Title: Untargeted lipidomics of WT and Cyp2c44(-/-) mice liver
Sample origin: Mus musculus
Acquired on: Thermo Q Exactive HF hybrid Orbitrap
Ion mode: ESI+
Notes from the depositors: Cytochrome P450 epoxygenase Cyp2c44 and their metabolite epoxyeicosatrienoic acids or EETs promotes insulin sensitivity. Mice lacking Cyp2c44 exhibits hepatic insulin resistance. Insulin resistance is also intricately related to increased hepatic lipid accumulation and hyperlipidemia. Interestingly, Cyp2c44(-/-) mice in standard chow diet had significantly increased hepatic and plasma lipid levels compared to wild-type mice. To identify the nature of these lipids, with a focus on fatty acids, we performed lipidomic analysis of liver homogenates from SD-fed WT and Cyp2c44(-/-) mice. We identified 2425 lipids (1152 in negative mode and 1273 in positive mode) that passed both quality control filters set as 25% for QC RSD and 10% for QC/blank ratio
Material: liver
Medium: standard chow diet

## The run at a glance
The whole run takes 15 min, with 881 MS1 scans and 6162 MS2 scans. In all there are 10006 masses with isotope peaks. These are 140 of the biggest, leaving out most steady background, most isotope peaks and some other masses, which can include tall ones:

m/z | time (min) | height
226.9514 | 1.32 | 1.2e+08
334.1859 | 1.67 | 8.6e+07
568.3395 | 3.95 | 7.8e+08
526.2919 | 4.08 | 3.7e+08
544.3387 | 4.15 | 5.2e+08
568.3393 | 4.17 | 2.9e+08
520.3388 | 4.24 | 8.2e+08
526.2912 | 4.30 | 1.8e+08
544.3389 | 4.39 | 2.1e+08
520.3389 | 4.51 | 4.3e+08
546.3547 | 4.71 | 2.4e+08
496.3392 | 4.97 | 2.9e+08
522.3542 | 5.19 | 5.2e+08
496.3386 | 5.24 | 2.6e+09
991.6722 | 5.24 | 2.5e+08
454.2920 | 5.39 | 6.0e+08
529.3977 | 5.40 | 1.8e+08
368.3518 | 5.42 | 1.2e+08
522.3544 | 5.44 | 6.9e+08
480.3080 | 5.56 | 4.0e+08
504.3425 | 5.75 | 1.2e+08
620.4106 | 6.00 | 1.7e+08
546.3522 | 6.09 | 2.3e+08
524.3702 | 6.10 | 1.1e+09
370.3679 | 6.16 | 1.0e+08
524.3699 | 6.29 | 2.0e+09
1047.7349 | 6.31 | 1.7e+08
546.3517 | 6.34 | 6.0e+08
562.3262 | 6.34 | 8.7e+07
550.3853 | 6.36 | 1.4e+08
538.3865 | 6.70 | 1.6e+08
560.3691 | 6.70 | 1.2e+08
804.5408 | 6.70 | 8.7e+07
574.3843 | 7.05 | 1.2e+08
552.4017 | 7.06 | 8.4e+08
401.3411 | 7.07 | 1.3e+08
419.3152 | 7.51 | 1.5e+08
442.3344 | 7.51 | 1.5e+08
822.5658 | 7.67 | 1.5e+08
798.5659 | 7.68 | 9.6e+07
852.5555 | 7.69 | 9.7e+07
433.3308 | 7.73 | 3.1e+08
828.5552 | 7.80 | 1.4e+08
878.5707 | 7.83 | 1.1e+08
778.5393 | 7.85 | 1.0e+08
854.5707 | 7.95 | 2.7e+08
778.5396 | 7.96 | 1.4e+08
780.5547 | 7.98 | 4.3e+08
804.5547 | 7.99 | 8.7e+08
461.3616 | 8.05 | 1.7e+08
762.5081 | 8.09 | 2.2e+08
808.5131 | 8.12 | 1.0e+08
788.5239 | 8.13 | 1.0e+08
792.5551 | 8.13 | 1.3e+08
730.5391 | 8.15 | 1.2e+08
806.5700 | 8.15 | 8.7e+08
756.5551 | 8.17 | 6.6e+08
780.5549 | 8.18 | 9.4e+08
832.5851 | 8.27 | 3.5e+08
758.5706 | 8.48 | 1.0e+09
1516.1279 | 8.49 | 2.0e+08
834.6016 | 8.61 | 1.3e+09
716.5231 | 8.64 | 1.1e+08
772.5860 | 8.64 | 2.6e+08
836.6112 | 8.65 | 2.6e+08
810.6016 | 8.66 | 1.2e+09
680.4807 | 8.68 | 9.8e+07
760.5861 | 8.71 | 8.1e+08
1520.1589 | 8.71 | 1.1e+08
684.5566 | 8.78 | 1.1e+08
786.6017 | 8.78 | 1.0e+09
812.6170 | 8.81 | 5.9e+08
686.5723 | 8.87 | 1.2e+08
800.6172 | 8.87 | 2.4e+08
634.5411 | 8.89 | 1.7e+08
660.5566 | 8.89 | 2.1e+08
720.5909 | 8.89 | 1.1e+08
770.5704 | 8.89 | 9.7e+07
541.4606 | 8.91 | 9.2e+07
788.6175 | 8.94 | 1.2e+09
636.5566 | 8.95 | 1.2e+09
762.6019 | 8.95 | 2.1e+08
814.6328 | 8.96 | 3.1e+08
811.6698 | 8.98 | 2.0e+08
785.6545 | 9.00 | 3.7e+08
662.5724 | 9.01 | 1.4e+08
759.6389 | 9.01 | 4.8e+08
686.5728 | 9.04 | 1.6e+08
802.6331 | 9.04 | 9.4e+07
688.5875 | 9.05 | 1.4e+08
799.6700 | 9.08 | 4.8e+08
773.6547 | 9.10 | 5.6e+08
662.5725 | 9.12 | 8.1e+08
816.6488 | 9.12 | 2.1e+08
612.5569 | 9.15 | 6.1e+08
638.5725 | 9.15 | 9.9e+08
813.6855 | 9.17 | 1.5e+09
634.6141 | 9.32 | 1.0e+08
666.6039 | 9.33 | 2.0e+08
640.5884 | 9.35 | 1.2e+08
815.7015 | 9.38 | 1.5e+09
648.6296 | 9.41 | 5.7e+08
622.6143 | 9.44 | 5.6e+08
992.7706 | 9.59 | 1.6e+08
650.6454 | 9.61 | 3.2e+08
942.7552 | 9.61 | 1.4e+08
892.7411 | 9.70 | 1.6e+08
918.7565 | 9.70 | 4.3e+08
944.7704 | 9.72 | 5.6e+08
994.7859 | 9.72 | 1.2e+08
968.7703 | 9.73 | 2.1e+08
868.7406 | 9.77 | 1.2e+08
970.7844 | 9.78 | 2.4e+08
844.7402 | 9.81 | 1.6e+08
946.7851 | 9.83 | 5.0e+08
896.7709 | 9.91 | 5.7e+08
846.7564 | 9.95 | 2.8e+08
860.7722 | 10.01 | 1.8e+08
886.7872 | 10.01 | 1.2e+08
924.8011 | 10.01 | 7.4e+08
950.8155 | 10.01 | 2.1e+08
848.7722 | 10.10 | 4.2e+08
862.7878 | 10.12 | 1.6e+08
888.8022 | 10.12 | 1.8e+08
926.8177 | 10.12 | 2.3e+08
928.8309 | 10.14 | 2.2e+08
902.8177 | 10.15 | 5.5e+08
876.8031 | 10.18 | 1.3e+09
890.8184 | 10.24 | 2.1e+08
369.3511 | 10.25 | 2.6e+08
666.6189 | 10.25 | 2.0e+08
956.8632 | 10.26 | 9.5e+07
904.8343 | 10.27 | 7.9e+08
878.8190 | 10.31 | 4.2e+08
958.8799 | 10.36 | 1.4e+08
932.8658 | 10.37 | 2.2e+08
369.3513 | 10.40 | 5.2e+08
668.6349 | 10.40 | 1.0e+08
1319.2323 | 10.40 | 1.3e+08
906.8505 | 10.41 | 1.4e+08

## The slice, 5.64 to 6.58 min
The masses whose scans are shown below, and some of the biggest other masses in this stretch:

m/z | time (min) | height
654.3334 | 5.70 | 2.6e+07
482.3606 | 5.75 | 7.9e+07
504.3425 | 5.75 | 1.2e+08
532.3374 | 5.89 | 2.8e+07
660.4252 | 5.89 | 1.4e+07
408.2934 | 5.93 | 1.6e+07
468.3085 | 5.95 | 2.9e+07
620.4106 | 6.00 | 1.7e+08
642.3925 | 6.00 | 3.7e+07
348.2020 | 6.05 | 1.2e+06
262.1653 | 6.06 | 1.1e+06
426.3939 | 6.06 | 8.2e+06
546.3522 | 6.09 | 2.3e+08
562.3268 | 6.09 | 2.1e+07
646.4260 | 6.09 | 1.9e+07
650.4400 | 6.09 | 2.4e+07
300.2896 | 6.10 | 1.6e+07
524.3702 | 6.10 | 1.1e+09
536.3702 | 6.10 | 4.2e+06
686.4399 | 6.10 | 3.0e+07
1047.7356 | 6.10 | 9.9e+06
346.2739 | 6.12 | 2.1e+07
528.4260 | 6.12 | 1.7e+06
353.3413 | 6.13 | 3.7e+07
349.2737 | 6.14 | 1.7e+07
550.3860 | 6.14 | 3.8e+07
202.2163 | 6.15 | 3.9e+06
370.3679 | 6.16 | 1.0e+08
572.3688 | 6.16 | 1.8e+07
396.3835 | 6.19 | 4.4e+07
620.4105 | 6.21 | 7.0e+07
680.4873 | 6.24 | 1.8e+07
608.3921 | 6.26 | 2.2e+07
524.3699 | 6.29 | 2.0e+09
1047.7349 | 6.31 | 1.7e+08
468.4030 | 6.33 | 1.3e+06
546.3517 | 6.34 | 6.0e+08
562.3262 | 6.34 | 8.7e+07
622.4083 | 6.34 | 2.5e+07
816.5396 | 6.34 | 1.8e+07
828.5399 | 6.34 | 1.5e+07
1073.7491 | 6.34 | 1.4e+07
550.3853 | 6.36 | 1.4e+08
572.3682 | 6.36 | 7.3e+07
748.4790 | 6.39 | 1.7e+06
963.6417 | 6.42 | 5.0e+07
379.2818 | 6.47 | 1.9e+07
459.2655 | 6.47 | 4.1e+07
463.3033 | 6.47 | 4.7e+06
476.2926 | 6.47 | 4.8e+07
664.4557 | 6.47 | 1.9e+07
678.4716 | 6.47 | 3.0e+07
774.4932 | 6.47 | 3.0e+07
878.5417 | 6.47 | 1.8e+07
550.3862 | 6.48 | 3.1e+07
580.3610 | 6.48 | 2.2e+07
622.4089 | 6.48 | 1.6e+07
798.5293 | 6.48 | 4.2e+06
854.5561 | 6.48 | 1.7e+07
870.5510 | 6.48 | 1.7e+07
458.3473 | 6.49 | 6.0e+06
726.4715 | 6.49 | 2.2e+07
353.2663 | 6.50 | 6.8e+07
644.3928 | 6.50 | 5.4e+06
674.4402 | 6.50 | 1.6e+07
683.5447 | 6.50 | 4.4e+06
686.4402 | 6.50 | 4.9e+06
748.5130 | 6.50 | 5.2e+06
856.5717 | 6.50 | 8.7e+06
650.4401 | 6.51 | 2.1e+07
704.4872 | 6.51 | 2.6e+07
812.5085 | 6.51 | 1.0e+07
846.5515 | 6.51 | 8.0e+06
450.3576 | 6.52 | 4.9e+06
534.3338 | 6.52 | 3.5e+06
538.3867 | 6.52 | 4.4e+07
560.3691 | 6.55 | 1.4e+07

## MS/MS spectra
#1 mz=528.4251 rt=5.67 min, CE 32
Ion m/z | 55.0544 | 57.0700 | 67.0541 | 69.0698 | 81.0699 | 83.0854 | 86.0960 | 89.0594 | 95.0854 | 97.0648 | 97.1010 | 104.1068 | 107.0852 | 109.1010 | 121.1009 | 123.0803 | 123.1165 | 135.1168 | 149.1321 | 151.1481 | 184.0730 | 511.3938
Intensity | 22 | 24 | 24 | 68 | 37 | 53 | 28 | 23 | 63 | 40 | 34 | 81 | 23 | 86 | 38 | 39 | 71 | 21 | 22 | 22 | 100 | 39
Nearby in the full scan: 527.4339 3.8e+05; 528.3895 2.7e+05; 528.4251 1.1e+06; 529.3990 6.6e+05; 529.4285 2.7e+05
By mass alone: 151.1481 C11H19+, 149.1321 C11H17+, 135.1168 C10H15+, 109.1010 C8H13+, 107.0852 C8H11+, 104.1068 C5H14NO+, 97.1010 C7H13+, 95.0854 C7H11+, 89.0594 C4H9O2+, 86.0960 C5H12N+, 83.0854 C6H11+, 81.0699 C6H9+, 69.0698 C5H9+, 67.0541 C5H7+, 57.0700 C4H9+, 55.0544 C4H7+. Often a marker: 104.1068 (choline), 89.0594 (polyethylene glycol unit); isomers are possible.

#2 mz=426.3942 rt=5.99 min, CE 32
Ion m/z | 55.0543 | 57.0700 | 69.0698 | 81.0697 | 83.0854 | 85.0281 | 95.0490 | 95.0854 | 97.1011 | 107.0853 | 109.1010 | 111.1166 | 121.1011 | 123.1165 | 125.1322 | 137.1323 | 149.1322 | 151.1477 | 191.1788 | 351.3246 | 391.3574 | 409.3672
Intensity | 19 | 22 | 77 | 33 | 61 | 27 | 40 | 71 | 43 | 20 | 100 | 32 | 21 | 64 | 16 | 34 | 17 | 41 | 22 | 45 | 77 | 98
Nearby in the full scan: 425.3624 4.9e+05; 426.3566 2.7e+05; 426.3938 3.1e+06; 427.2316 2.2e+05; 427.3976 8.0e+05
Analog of FA 22:1 amide; mass difference +88.0524, +C4H8O2. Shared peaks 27, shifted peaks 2. Ion C26H52NO3+, neutral C26H51NO3. The formula is firmer than the structure.
Peak assignments: 409.3672: C26H49O3+ | 391.3574: C26H47O2+ | 191.1788: C14H23+ | 149.1322: C11H17+ | 137.1323: C10H17+ | 125.1322: C9H17+ | 111.1166: C8H15+ | 109.1010: C8H13+ | 107.0853: C8H11+ | 97.1011: C7H13+ | 95.0854: C7H11+ | 83.0854: C6H11+ | 81.0697: C6H9+ | 69.0698: C5H9+ | 57.0700: C4H9+ | 55.0543: C4H7+

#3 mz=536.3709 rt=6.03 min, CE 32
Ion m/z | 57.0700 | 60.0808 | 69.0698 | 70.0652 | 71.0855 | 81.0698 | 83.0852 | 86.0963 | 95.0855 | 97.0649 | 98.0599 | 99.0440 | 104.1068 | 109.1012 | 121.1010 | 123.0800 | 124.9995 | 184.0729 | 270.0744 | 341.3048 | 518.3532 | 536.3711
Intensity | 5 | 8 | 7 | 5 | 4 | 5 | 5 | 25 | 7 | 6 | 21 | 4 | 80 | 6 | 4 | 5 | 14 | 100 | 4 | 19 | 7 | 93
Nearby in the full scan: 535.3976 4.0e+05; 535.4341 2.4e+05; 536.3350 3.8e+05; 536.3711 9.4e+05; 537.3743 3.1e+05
Lipid: LPC 19:1 (C27H54NO7P, [M+H]+).
Peak assignments: 536.3711: C27H55NO7P+ precursor | 341.3048: C21H41O3+ | 184.0729: C5H15NO4P+ | 124.9995: C2H6O4P+ | 109.1012: C8H13+ | 104.1068: C5H14NO+ | 98.0599: C5H8NO+ | 97.0649: C6H9O+ | 95.0855: C7H11+ | 86.0963: C5H12N+ | 83.0852: C6H11+ | 81.0698: C6H9+ | 70.0652: C4H8N+ | 69.0698: C5H9+ | 60.0808: C3H10N+ | 57.0700: C4H9+

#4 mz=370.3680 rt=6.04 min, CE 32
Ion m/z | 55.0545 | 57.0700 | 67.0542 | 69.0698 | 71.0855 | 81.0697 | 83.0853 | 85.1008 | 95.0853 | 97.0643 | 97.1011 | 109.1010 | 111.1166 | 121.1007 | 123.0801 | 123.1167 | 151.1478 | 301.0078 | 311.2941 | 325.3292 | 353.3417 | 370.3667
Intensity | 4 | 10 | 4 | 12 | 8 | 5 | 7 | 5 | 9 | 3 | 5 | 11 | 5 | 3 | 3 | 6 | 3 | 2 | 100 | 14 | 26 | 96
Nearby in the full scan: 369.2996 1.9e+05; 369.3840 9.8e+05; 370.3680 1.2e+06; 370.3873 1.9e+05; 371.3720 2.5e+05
Composition C23H48NO2+; not identified further. (p = 0.95).
Peak assignments: 370.3667: C23H48NO2+ precursor | 353.3417: C23H45O2+ | 311.2941: C20H39O2+ | 111.1166: C8H15+ | 109.1010: C8H13+ | 97.1011: C7H13+ | 95.0853: C7H11+ | 85.1008: C6H13+ | 83.0853: C6H11+ | 81.0697: C6H9+ | 71.0855: C5H11+ | 69.0698: C5H9+ | 57.0700: C4H9+ | 55.0545: C4H7+

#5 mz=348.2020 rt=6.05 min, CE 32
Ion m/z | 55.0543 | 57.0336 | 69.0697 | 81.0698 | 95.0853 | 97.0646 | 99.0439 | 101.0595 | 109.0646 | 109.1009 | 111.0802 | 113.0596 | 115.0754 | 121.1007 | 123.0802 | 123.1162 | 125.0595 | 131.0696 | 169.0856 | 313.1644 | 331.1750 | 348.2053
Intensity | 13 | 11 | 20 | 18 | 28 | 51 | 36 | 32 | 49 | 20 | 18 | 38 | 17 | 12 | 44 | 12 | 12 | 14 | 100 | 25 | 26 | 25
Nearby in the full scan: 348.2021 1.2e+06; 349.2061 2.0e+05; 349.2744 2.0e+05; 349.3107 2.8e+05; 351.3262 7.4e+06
Likely formula C16H26O7 ([M+NH4]+, ion C16H30NO7+). (p = 0.95).
Peak assignments: 331.1750: C16H27O7+ | 313.1644: C16H25O6+ | 169.0856: C9H13O3+ | 131.0696: C6H11O3+ | 125.0595: C7H9O2+ | 115.0754: C6H11O2+ | 113.0596: C6H9O2+ | 111.0802: C7H11O+ | 109.1009: C8H13+ | 109.0646: C7H9O+ | 101.0595: C5H9O2+ | 99.0439: C5H7O2+ | 97.0646: C6H9O+ | 95.0853: C7H11+ | 81.0698: C6H9+ | 69.0697: C5H9+ | 57.0336: C3H5O+ | 55.0543: C4H7+

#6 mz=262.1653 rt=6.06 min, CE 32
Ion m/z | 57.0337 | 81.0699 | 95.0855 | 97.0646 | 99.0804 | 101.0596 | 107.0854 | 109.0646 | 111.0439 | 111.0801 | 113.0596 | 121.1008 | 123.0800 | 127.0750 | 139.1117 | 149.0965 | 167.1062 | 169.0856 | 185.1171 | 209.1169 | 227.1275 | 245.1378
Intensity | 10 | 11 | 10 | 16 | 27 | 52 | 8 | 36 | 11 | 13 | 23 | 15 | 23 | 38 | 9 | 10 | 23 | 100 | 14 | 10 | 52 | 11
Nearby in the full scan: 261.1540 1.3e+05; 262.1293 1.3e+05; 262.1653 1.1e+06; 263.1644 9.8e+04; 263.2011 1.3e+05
Composition C12H24NO5+; not identified further. (p = 1.00).
Peak assignments: 245.1378: C12H21O5+ | 227.1275: C12H19O4+ | 209.1169: C12H17O3+ | 185.1171: C10H17O3+ | 169.0856: C9H13O3+ | 167.1062: C10H15O2+ | 149.0965: C10H13O+ | 139.1117: C9H15O+ | 127.0750: C7H11O2+ | 113.0596: C6H9O2+ | 111.0801: C7H11O+ | 111.0439: C6H7O2+ | 109.0646: C7H9O+ | 107.0854: C8H11+ | 101.0596: C5H9O2+ | 99.0804: C6H11O+ | 97.0646: C6H9O+ | 95.0855: C7H11+ | 81.0699: C6H9+ | 57.0337: C3H5O+

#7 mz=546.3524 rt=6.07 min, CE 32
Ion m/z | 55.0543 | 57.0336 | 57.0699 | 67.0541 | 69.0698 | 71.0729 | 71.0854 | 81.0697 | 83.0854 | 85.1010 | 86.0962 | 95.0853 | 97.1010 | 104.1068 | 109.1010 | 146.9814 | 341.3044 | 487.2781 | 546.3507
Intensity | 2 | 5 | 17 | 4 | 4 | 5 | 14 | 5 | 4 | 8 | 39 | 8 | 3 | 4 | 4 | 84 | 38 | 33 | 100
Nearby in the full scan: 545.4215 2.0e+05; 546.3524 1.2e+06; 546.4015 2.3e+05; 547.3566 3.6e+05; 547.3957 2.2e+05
Composition C26H54NNaO7P+; not identified further. (p = 1.00). Class: Glycerophospholipids.
Peak assignments: 546.3507: C26H54NNaO7P+ precursor | 487.2781: C23H45NaO7P+ | 341.3044: C21H41O3+ | 146.9814: C2H5NaO4P+ | 109.1010: C8H13+ | 104.1068: C5H14NO+ | 95.0853: C7H11+ | 86.0962: C5H12N+ | 85.1010: C6H13+ | 83.0854: C6H11+ | 81.0697: C6H9+ | 71.0854: C5H11+ | 69.0698: C5H9+ | 67.0541: C5H7+ | 57.0699: C4H9+ | 57.0336: C3H5O+

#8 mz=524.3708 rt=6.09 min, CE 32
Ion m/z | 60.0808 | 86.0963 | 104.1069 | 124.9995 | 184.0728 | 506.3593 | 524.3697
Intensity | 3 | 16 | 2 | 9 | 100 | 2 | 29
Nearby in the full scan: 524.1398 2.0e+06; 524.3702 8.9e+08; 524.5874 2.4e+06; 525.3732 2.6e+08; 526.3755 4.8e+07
Elutes with scan 7, and the two masses fit one molecule, C26H54NO7P, as [M+Na]+ there and [M+H]+ here. [M+H]+ of LPC 18:0, C26H54NO7P (rule-based lipid annotation).
Peak assignments: 524.3697: C26H55NO7P+ precursor | 184.0728: C5H15NO4P+ | 124.9995: C2H6O4P+ | 86.0963: C5H12N+

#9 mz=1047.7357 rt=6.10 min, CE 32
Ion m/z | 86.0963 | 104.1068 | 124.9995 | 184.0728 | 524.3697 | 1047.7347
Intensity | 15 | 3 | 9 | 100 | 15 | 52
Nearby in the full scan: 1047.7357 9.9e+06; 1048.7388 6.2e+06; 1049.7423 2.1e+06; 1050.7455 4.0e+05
Comes out with scan 8, and together they fit one molecule, C26H54NO7P, as [M+H]+ there and [2M+H]+ here. So this ion is probably C52H109N2O14P2+.
Peak assignments: 1047.7347: C52H109N2O14P2+ precursor | 184.0728: C5H15NO4P+ | 124.9995: C2H6O4P+ | 86.0963: C5H12N+

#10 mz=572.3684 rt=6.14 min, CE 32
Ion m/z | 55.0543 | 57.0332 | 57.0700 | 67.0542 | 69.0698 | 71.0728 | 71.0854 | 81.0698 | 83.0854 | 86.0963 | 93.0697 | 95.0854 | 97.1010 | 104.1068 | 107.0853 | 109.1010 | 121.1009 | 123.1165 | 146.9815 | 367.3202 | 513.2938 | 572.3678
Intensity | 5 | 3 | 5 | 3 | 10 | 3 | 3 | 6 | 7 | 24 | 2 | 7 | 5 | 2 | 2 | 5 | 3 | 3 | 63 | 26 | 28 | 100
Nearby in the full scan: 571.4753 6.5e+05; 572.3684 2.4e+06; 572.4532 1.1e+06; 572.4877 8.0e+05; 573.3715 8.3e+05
Likely formula C28H56NO7P ([M+Na]+, ion C28H56NNaO7P+). (p = 0.97).
Peak assignments: 572.3678: C28H56NNaO7P+ precursor | 513.2938: C25H47NaO7P+ | 367.3202: C23H43O3+ | 146.9815: C2H5NaO4P+ | 109.1010: C8H13+ | 97.1010: C7H13+ | 95.0854: C7H11+ | 86.0963: C5H12N+ | 83.0854: C6H11+ | 81.0698: C6H9+ | 71.0854: C5H11+ | 69.0698: C5H9+ | 67.0542: C5H7+ | 57.0700: C4H9+ | 57.0332: C3H5O+ | 55.0543: C4H7+

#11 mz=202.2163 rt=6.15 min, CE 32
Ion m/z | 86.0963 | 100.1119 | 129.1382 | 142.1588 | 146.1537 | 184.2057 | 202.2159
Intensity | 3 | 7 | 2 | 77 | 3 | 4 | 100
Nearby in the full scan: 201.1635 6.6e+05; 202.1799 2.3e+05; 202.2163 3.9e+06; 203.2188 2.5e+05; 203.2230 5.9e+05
Likely formula C12H27NO ([M+H]+, ion C12H28NO+). (p = 0.97). Class: Organonitrogen compounds.
Peak assignments: 202.2159: C12H28NO+ precursor | 184.2057: C12H26N+ | 142.1588: C9H20N+ | 100.1119: C6H14N+
Possible structures for C12H27NO [M+H]+ (probability): 4-(dibutylamino)butan-2-ol, CCCCN(CCCC)CCC(C)O (in silico): 16% | none of these: 84%

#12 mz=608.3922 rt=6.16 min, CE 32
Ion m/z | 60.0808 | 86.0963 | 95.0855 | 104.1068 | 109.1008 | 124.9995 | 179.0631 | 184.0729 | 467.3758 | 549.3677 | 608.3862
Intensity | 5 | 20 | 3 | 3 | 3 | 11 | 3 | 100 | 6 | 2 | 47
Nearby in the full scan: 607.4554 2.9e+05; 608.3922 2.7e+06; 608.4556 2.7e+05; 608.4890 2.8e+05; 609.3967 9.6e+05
Composition C30H59NO9P+; not identified further. (p = 0.98). Class: Glycerophospholipids.
Peak assignments: 608.3862: C30H59NO9P+ precursor | 184.0729: C5H15NO4P+ | 124.9995: C2H6O4P+ | 86.0963: C5H12N+ | 60.0808: C3H10N+

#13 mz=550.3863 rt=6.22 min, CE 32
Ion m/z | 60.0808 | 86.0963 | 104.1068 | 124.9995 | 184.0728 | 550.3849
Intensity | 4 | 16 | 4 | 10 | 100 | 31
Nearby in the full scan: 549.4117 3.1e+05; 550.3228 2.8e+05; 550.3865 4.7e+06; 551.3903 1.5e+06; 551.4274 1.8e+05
Appears at about the same time as scan 10, and together they fit one molecule, C28H56NO7P, as [M+Na]+ there and [M+H]+ here. LPC 20:1, C28H56NO7P, [M+H]+; lysophosphatidylcholine by its class-specific fragments. The chain is known only by its carbons and double bonds.
Peak assignments: 550.3849: C28H57NO7P+ precursor | 184.0728: C5H15NO4P+ | 124.9995: C2H6O4P+ | 86.0963: C5H12N+

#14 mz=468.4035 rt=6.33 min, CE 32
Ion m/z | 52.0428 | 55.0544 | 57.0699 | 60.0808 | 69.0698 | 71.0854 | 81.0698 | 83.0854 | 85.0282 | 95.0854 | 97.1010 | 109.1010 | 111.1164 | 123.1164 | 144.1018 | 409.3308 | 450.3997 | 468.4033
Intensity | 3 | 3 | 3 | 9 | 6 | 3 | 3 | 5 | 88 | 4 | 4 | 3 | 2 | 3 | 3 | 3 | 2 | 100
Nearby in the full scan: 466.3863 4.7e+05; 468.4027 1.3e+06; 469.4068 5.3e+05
acylcarnitine; CAR 21:1; C28H53NO4; [M+H]+. Double-bond position and branching are not determined.
Peak assignments: 468.4033: C28H54NO4+ precursor | 97.1010: C7H13+ | 95.0854: C7H11+ | 85.0282: C4H5O2+ | 83.0854: C6H11+ | 69.0698: C5H9+ | 60.0808: C3H10N+

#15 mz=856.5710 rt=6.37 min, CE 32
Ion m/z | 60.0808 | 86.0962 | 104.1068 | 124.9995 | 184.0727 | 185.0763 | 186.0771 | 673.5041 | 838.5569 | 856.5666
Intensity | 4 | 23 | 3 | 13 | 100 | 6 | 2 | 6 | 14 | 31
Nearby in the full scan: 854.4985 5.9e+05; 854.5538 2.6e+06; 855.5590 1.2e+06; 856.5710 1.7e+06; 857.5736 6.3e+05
Mass differences fit H2O to 838.5569. By mass alone: 86.0962 C5H12N+.

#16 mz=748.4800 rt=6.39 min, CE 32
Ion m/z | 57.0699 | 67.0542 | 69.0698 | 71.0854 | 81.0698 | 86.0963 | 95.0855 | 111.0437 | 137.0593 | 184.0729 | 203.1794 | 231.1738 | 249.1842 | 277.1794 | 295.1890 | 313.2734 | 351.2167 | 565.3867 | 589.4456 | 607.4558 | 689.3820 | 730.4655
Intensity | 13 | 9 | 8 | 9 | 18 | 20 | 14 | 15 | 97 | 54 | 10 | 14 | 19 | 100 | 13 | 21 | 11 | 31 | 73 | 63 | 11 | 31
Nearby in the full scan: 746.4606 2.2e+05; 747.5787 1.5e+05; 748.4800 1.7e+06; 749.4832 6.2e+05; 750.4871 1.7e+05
Ion formula probably C38H71NO11P+. (p = 0.52).
Peak assignments: 730.4655: C38H69NO10P+ | 607.4558: C36H63O7+ | 589.4456: C36H61O6+ | 351.2167: C20H31O5+ | 313.2734: C19H37O3+ | 295.1890: C17H27O4+ | 277.1794: C17H25O3+ | 249.1842: C16H25O2+ | 231.1738: C16H23O+ | 203.1794: C15H23+ | 184.0729: C5H15NO4P+ | 137.0593: C8H9O2+ | 111.0437: C6H7O2+ | 95.0855: C7H11+ | 86.0963: C5H12N+ | 81.0698: C6H9+ | 71.0854: C5H11+ | 69.0698: C5H9+ | 67.0542: C5H7+ | 57.0699: C4H9+

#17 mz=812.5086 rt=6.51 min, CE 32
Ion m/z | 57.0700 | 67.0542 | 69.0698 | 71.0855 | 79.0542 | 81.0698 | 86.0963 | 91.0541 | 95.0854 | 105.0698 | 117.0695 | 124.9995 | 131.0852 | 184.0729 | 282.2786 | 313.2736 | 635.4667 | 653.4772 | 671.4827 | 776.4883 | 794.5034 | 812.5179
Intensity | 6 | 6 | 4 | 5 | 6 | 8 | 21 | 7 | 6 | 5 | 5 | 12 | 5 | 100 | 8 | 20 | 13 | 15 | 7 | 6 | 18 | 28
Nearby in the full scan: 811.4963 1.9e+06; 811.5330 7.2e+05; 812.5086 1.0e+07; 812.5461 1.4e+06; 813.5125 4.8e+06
By mass alone: 105.0698 C8H9+, 95.0854 C7H11+, 91.0541 C7H7+, 86.0963 C5H12N+, 81.0698 C6H9+, 79.0542 C6H7+, 67.0542 C5H7+, 57.0700 C4H9+.

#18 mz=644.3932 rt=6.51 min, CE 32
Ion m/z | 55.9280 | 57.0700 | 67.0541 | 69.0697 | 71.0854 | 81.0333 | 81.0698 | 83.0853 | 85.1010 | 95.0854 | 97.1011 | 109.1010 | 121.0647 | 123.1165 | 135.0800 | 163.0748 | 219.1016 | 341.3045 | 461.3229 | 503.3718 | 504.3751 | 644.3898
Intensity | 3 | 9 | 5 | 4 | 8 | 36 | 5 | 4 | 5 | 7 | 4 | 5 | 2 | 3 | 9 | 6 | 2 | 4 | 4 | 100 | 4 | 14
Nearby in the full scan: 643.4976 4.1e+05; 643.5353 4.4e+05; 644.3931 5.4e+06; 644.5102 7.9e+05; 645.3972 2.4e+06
Composition C31H60NNaO9P+; not identified further. This scan alone may not settle the call. (p = 0.95).
Peak assignments: 644.3898: C31H60NNaO9P+ precursor | 503.3718: C29H52NaO5+ | 341.3045: C21H41O3+ | 163.0748: C10H11O2+ | 135.0800: C9H11O+ | 109.1010: C8H13+ | 95.0854: C7H11+ | 85.1010: C6H13+ | 81.0698: C6H9+ | 81.0333: C5H5O+ | 71.0854: C5H11+ | 67.0541: C5H7+ | 57.0700: C4H9+

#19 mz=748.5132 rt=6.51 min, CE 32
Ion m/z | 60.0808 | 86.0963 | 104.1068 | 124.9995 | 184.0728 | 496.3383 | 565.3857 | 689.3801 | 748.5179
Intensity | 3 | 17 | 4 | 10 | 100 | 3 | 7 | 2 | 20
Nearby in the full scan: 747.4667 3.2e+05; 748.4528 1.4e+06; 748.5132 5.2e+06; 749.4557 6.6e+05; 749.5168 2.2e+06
Ion formula probably C39H75NO10P+.
Peak assignments: 748.5179: C39H75NO10P+ precursor | 565.3857: C29H58O8P+ | 184.0728: C5H15NO4P+ | 124.9995: C2H6O4P+ | 86.0963: C5H12N+

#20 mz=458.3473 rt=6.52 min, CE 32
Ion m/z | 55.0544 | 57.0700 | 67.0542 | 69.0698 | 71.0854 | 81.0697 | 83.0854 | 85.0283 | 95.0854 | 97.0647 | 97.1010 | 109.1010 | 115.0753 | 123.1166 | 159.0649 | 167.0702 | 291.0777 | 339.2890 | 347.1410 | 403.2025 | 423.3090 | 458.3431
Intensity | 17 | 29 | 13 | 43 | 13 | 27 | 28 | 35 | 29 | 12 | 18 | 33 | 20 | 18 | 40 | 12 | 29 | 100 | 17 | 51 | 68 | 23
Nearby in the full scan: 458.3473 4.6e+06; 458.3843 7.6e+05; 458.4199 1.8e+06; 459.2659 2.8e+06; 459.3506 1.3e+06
Ion formula probably C25H48NO6+.
Peak assignments: 458.3431: C25H48NO6+ precursor | 423.3090: C25H43O5+ | 339.2890: C21H39O3+ | 167.0702: C9H11O3+ | 159.0649: C7H11O4+ | 115.0753: C6H11O2+ | 109.1010: C8H13+ | 97.1010: C7H13+ | 97.0647: C6H9O+ | 95.0854: C7H11+ | 85.0283: C4H5O2+ | 83.0854: C6H11+ | 81.0697: C6H9+ | 71.0854: C5H11+ | 69.0698: C5H9+ | 67.0542: C5H7+ | 57.0700: C4H9+ | 55.0544: C4H7+

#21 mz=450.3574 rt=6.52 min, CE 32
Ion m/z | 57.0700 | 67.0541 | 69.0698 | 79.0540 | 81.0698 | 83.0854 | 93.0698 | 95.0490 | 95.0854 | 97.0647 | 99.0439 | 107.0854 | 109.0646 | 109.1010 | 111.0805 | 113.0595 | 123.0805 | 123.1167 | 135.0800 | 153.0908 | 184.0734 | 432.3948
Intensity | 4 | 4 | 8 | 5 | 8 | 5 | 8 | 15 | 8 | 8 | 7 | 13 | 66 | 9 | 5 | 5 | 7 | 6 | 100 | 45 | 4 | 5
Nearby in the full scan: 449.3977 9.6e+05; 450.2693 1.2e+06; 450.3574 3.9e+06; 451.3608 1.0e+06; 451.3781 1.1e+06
Likely formula C27H44O4 ([M+NH4]+, ion C27H48NO4+). (p = 0.85).
Peak assignments: 153.0908: C9H13O2+ | 135.0800: C9H11O+ | 113.0595: C6H9O2+ | 111.0805: C7H11O+ | 109.1010: C8H13+ | 109.0646: C7H9O+ | 107.0854: C8H11+ | 99.0439: C5H7O2+ | 97.0647: C6H9O+ | 95.0854: C7H11+ | 95.0490: C6H7O+ | 93.0698: C7H9+ | 83.0854: C6H11+ | 81.0698: C6H9+ | 79.0540: C6H7+ | 69.0698: C5H9+ | 57.0700: C4H9+

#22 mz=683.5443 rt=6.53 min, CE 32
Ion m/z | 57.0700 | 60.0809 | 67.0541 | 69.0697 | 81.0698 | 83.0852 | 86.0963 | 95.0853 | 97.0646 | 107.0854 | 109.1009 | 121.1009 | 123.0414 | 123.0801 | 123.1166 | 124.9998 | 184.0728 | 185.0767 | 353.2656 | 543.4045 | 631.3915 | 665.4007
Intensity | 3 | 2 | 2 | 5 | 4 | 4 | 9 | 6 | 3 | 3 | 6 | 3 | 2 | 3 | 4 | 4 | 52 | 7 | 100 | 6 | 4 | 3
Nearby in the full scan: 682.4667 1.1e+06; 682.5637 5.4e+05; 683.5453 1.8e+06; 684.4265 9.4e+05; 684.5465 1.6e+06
By mass alone: 109.1009 C8H13+, 95.0853 C7H11+, 86.0963 C5H12N+, 69.0697 C5H9+.

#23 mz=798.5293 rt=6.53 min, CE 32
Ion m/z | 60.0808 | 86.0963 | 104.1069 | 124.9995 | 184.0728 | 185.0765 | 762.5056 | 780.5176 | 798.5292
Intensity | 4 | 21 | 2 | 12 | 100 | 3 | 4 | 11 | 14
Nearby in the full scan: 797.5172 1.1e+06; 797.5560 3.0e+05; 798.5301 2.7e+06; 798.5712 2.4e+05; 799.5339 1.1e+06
Mass differences fit H2O to 780.5176. By mass alone: 86.0963 C5H12N+.

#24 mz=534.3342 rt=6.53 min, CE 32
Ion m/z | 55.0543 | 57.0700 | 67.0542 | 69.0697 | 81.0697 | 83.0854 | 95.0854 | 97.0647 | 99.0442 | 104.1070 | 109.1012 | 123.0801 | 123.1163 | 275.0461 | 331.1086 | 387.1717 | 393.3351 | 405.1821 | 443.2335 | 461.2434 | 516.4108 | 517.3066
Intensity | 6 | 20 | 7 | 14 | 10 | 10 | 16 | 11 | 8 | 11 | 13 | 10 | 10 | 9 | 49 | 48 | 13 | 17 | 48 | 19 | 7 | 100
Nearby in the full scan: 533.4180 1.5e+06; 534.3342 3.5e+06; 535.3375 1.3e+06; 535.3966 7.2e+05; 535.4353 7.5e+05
Mass differences fit NH3 to 517.3066. By mass alone: 109.1012 C8H13+, 104.1070 C5H14NO+, 99.0442 C5H7O2+, 95.0854 C7H11+, 83.0854 C6H11+, 81.0697 C6H9+, 69.0697 C5H9+, 67.0542 C5H7+, 57.0700 C4H9+, 55.0543 C4H7+.

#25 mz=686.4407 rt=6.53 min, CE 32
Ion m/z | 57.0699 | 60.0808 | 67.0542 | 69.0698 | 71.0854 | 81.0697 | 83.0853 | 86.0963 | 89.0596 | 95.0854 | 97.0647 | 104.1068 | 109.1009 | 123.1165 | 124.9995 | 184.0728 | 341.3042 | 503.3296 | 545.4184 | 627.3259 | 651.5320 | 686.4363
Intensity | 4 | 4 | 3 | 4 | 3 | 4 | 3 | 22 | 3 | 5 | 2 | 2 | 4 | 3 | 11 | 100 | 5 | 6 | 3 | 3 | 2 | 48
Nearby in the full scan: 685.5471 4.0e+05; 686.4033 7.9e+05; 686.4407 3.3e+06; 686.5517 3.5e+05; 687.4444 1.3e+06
Ion formula probably C36H65NO9P+. (p = 0.63). Class: Glycerophospholipids.
Peak assignments: 686.4363: C36H65NO9P+ precursor | 341.3042: C21H41O3+ | 184.0728: C5H15NO4P+ | 124.9995: C2H6O4P+ | 95.0854: C7H11+ | 86.0963: C5H12N+ | 60.0808: C3H10N+ | 57.0699: C4H9+

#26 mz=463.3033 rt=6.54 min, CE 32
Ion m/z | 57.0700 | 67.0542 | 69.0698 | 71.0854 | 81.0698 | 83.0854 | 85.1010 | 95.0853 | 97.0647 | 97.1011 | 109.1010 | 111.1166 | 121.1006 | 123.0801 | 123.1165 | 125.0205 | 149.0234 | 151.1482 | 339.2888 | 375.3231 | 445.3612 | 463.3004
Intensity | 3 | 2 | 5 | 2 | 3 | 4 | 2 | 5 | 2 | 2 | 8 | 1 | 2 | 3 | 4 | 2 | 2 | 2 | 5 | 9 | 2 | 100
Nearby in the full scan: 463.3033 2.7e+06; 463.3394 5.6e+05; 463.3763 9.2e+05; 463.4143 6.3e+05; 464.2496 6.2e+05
Ion formula probably C25H44NaO6+.
Peak assignments: 463.3004: C25H44NaO6+ precursor | 339.2888: C21H39O3+ | 151.1482: C11H19+ | 149.0234: C8H5O3+ | 125.0205: C4H6NaO3+ | 111.1166: C8H15+ | 109.1010: C8H13+ | 97.1011: C7H13+ | 97.0647: C6H9O+ | 95.0853: C7H11+ | 85.1010: C6H13+ | 83.0854: C6H11+ | 81.0698: C6H9+ | 71.0854: C5H11+ | 69.0698: C5H9+ | 67.0542: C5H7+ | 57.0700: C4H9+

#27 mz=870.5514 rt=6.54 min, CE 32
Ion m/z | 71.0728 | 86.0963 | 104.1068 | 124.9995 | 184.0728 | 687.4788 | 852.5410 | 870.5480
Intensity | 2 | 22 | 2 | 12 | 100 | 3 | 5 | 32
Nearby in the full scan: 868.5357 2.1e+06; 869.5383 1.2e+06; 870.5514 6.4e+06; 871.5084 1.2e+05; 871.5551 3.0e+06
Ion formula probably C46H81NO12P+. (p = 0.76). Class: Glycerophospholipids.
Peak assignments: 870.5480: C46H81NO12P+ precursor | 852.5410: C46H79NO11P+ | 184.0728: C5H15NO4P+ | 124.9995: C2H6O4P+ | 86.0963: C5H12N+
Possible structures (probability): CCCCCC(O)C=CC1C(=O)CC(O)C1CCCCCCC(=O)OC(COC(=O)CCCCCCCCc1oc(CCC)c(C)c1C)COP(=O)(O)OCC[N+](C)(C)C as [M+H]+: 15% | CCCCCC(O)C=CC1C(=O)CC(O)C1CCCCCCC(=O)OCC(COP(=O)(O)OCC[N+](C)(C)C)OC(=O)CCCCCCCCc1oc(CCC)c(C)c1C as [M+H]+: 8% | CCC=CCC(C=CC1C2CC(OO2)C1CC=CCCCC(=O)OC(COC(=O)CCCCCCCC=CCCCCCCCC)COP(=O)([O-])OCC[N+](C)(C)C)OO as [M+H]+: 3% | none of these: 74%

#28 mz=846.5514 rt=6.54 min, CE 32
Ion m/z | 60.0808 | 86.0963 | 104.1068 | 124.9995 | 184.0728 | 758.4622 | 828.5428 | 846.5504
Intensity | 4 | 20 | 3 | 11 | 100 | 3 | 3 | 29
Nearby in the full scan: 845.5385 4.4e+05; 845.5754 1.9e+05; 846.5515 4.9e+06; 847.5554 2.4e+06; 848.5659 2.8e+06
A weak lead: PC 36:4;O4, C44H80NO12P, [M+H]+. (p = 0.51).
Peak assignments: 846.5504: C44H81NO12P+ precursor | 184.0728: C5H15NO4P+ | 124.9995: C2H6O4P+ | 86.0963: C5H12N+

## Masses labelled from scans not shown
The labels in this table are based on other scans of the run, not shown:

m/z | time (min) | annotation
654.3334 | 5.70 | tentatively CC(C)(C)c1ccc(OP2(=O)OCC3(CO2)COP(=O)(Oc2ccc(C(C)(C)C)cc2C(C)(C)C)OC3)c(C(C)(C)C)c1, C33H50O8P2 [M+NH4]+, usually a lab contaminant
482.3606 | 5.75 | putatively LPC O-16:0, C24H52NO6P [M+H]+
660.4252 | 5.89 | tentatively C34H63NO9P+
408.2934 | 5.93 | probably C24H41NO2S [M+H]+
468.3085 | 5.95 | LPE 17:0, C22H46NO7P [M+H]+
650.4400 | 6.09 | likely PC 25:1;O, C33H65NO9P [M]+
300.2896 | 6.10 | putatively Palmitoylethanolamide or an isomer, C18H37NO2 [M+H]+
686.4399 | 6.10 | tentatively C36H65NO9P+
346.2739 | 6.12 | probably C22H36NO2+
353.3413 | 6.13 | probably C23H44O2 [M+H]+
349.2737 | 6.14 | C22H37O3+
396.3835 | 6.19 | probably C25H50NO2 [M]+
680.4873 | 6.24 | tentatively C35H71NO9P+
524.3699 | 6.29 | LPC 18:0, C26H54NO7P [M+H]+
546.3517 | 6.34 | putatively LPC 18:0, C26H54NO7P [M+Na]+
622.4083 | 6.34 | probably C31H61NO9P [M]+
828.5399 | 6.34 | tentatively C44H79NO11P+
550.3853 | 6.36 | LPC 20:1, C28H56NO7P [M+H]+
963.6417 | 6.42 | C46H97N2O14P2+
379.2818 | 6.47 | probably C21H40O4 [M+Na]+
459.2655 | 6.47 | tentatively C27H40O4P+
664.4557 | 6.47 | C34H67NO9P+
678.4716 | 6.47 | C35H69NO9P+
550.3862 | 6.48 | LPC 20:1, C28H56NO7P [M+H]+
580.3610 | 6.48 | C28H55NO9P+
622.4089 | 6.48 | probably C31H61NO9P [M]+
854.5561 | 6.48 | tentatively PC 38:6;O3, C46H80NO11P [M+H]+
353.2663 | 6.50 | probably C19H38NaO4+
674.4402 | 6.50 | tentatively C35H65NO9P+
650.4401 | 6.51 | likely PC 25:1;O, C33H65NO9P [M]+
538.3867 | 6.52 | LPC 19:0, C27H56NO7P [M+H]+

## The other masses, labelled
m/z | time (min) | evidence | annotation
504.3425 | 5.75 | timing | probably [M+Na]+ of the molecule that gives 482.3606 (putatively LPC O-16:0)
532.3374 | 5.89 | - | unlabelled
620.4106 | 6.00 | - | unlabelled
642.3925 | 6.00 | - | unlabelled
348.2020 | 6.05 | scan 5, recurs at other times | probably C16H26O7 [M+NH4]+ (perhaps background, or a peak's tail)
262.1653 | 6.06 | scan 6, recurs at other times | C12H24NO5+ (perhaps background, or a peak's tail)
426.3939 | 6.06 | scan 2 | C26H52NO3+
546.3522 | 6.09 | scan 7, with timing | probably [M+Na]+ of the molecule that gives 524.3702 (LPC 18:0)
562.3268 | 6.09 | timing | probably [M+K]+ of the molecule that gives 524.3702 (LPC 18:0)
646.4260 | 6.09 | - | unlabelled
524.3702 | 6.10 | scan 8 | LPC 18:0, C26H54NO7P [M+H]+
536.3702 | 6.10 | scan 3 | LPC 19:1, C27H54NO7P [M+H]+
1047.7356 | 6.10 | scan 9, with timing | probably [2M+H]+ of the molecule that gives 524.3702 (LPC 18:0)
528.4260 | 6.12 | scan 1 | unlabelled
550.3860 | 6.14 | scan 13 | LPC 20:1, C28H56NO7P [M+H]+
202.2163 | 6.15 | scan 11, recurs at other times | probably C12H27NO [M+H]+ (perhaps background, or a peak's tail)
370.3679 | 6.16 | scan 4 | C23H48NO2+
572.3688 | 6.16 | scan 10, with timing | probably [M+Na]+ of the molecule that gives 550.3860 (LPC 20:1)
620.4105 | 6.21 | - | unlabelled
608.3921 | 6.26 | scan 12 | C30H59NO9P+
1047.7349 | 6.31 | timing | probably [2M+H]+ of the molecule that gives 524.3699 (LPC 18:0)
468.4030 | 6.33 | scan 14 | CAR 21:1, C28H53NO4 [M+H]+
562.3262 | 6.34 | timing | probably [M+K]+ of the molecule that gives 546.3517 (putatively LPC 18:0)
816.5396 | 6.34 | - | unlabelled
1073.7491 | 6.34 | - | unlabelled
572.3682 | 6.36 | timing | probably [M+Na]+ of the molecule that gives 550.3853 (LPC 20:1)
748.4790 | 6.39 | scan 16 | tentatively C38H71NO11P+
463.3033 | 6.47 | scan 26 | tentatively C25H44NaO6+
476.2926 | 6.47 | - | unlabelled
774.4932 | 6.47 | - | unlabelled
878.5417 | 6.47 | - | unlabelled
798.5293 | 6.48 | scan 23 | unlabelled
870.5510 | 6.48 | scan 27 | tentatively C46H81NO12P+
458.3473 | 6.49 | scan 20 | tentatively C25H48NO6+
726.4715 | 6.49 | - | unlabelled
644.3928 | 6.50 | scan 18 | probably C31H60NNaO9P+
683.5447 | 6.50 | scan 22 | unlabelled
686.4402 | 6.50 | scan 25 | tentatively C36H65NO9P+
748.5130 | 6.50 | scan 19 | tentatively C39H75NO10P+
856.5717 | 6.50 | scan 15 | unlabelled
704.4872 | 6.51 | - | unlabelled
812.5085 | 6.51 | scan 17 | unlabelled
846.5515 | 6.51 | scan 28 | tentatively PC 36:4;O4, C44H80NO12P [M+H]+
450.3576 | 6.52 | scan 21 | probably C27H44O4 [M+NH4]+
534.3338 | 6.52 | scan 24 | unlabelled
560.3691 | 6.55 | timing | probably [M+Na]+ of the molecule that gives 538.3867 (LPC 19:0)

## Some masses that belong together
- At 5.75 min, 2 masses probably come from one molecule, putatively LPC O-16:0 (C24H52NO6P): 482.3606 [M+H]+ and 504.3425 [M+Na]+.
- At 6.10 min, 4 masses probably come from one molecule, LPC 18:0 (C26H54NO7P): 524.3702 [M+H]+, 546.3522 [M+Na]+, 562.3268 [M+K]+ and 1047.7356 [2M+H]+.
- At 6.14 min, 2 masses probably come from one molecule, LPC 20:1 (C28H56NO7P): 550.3860 [M+H]+ and 572.3688 [M+Na]+.
- At 6.29 min, 2 masses probably come from one molecule, LPC 18:0 (C26H54NO7P): 524.3699 [M+H]+ and 1047.7349 [2M+H]+.
- At 6.34 min, 2 masses probably come from one molecule, putatively LPC 18:0 (C26H54NO7P): 546.3517 [M+Na]+ and 562.3262 [M+K]+.
- At 6.36 min, 2 masses probably come from one molecule, LPC 20:1 (C28H56NO7P): 550.3853 [M+H]+ and 572.3682 [M+Na]+.
- At 6.52 min, 2 masses probably come from one molecule, LPC 19:0 (C27H56NO7P): 538.3867 [M+H]+ and 560.3691 [M+Na]+.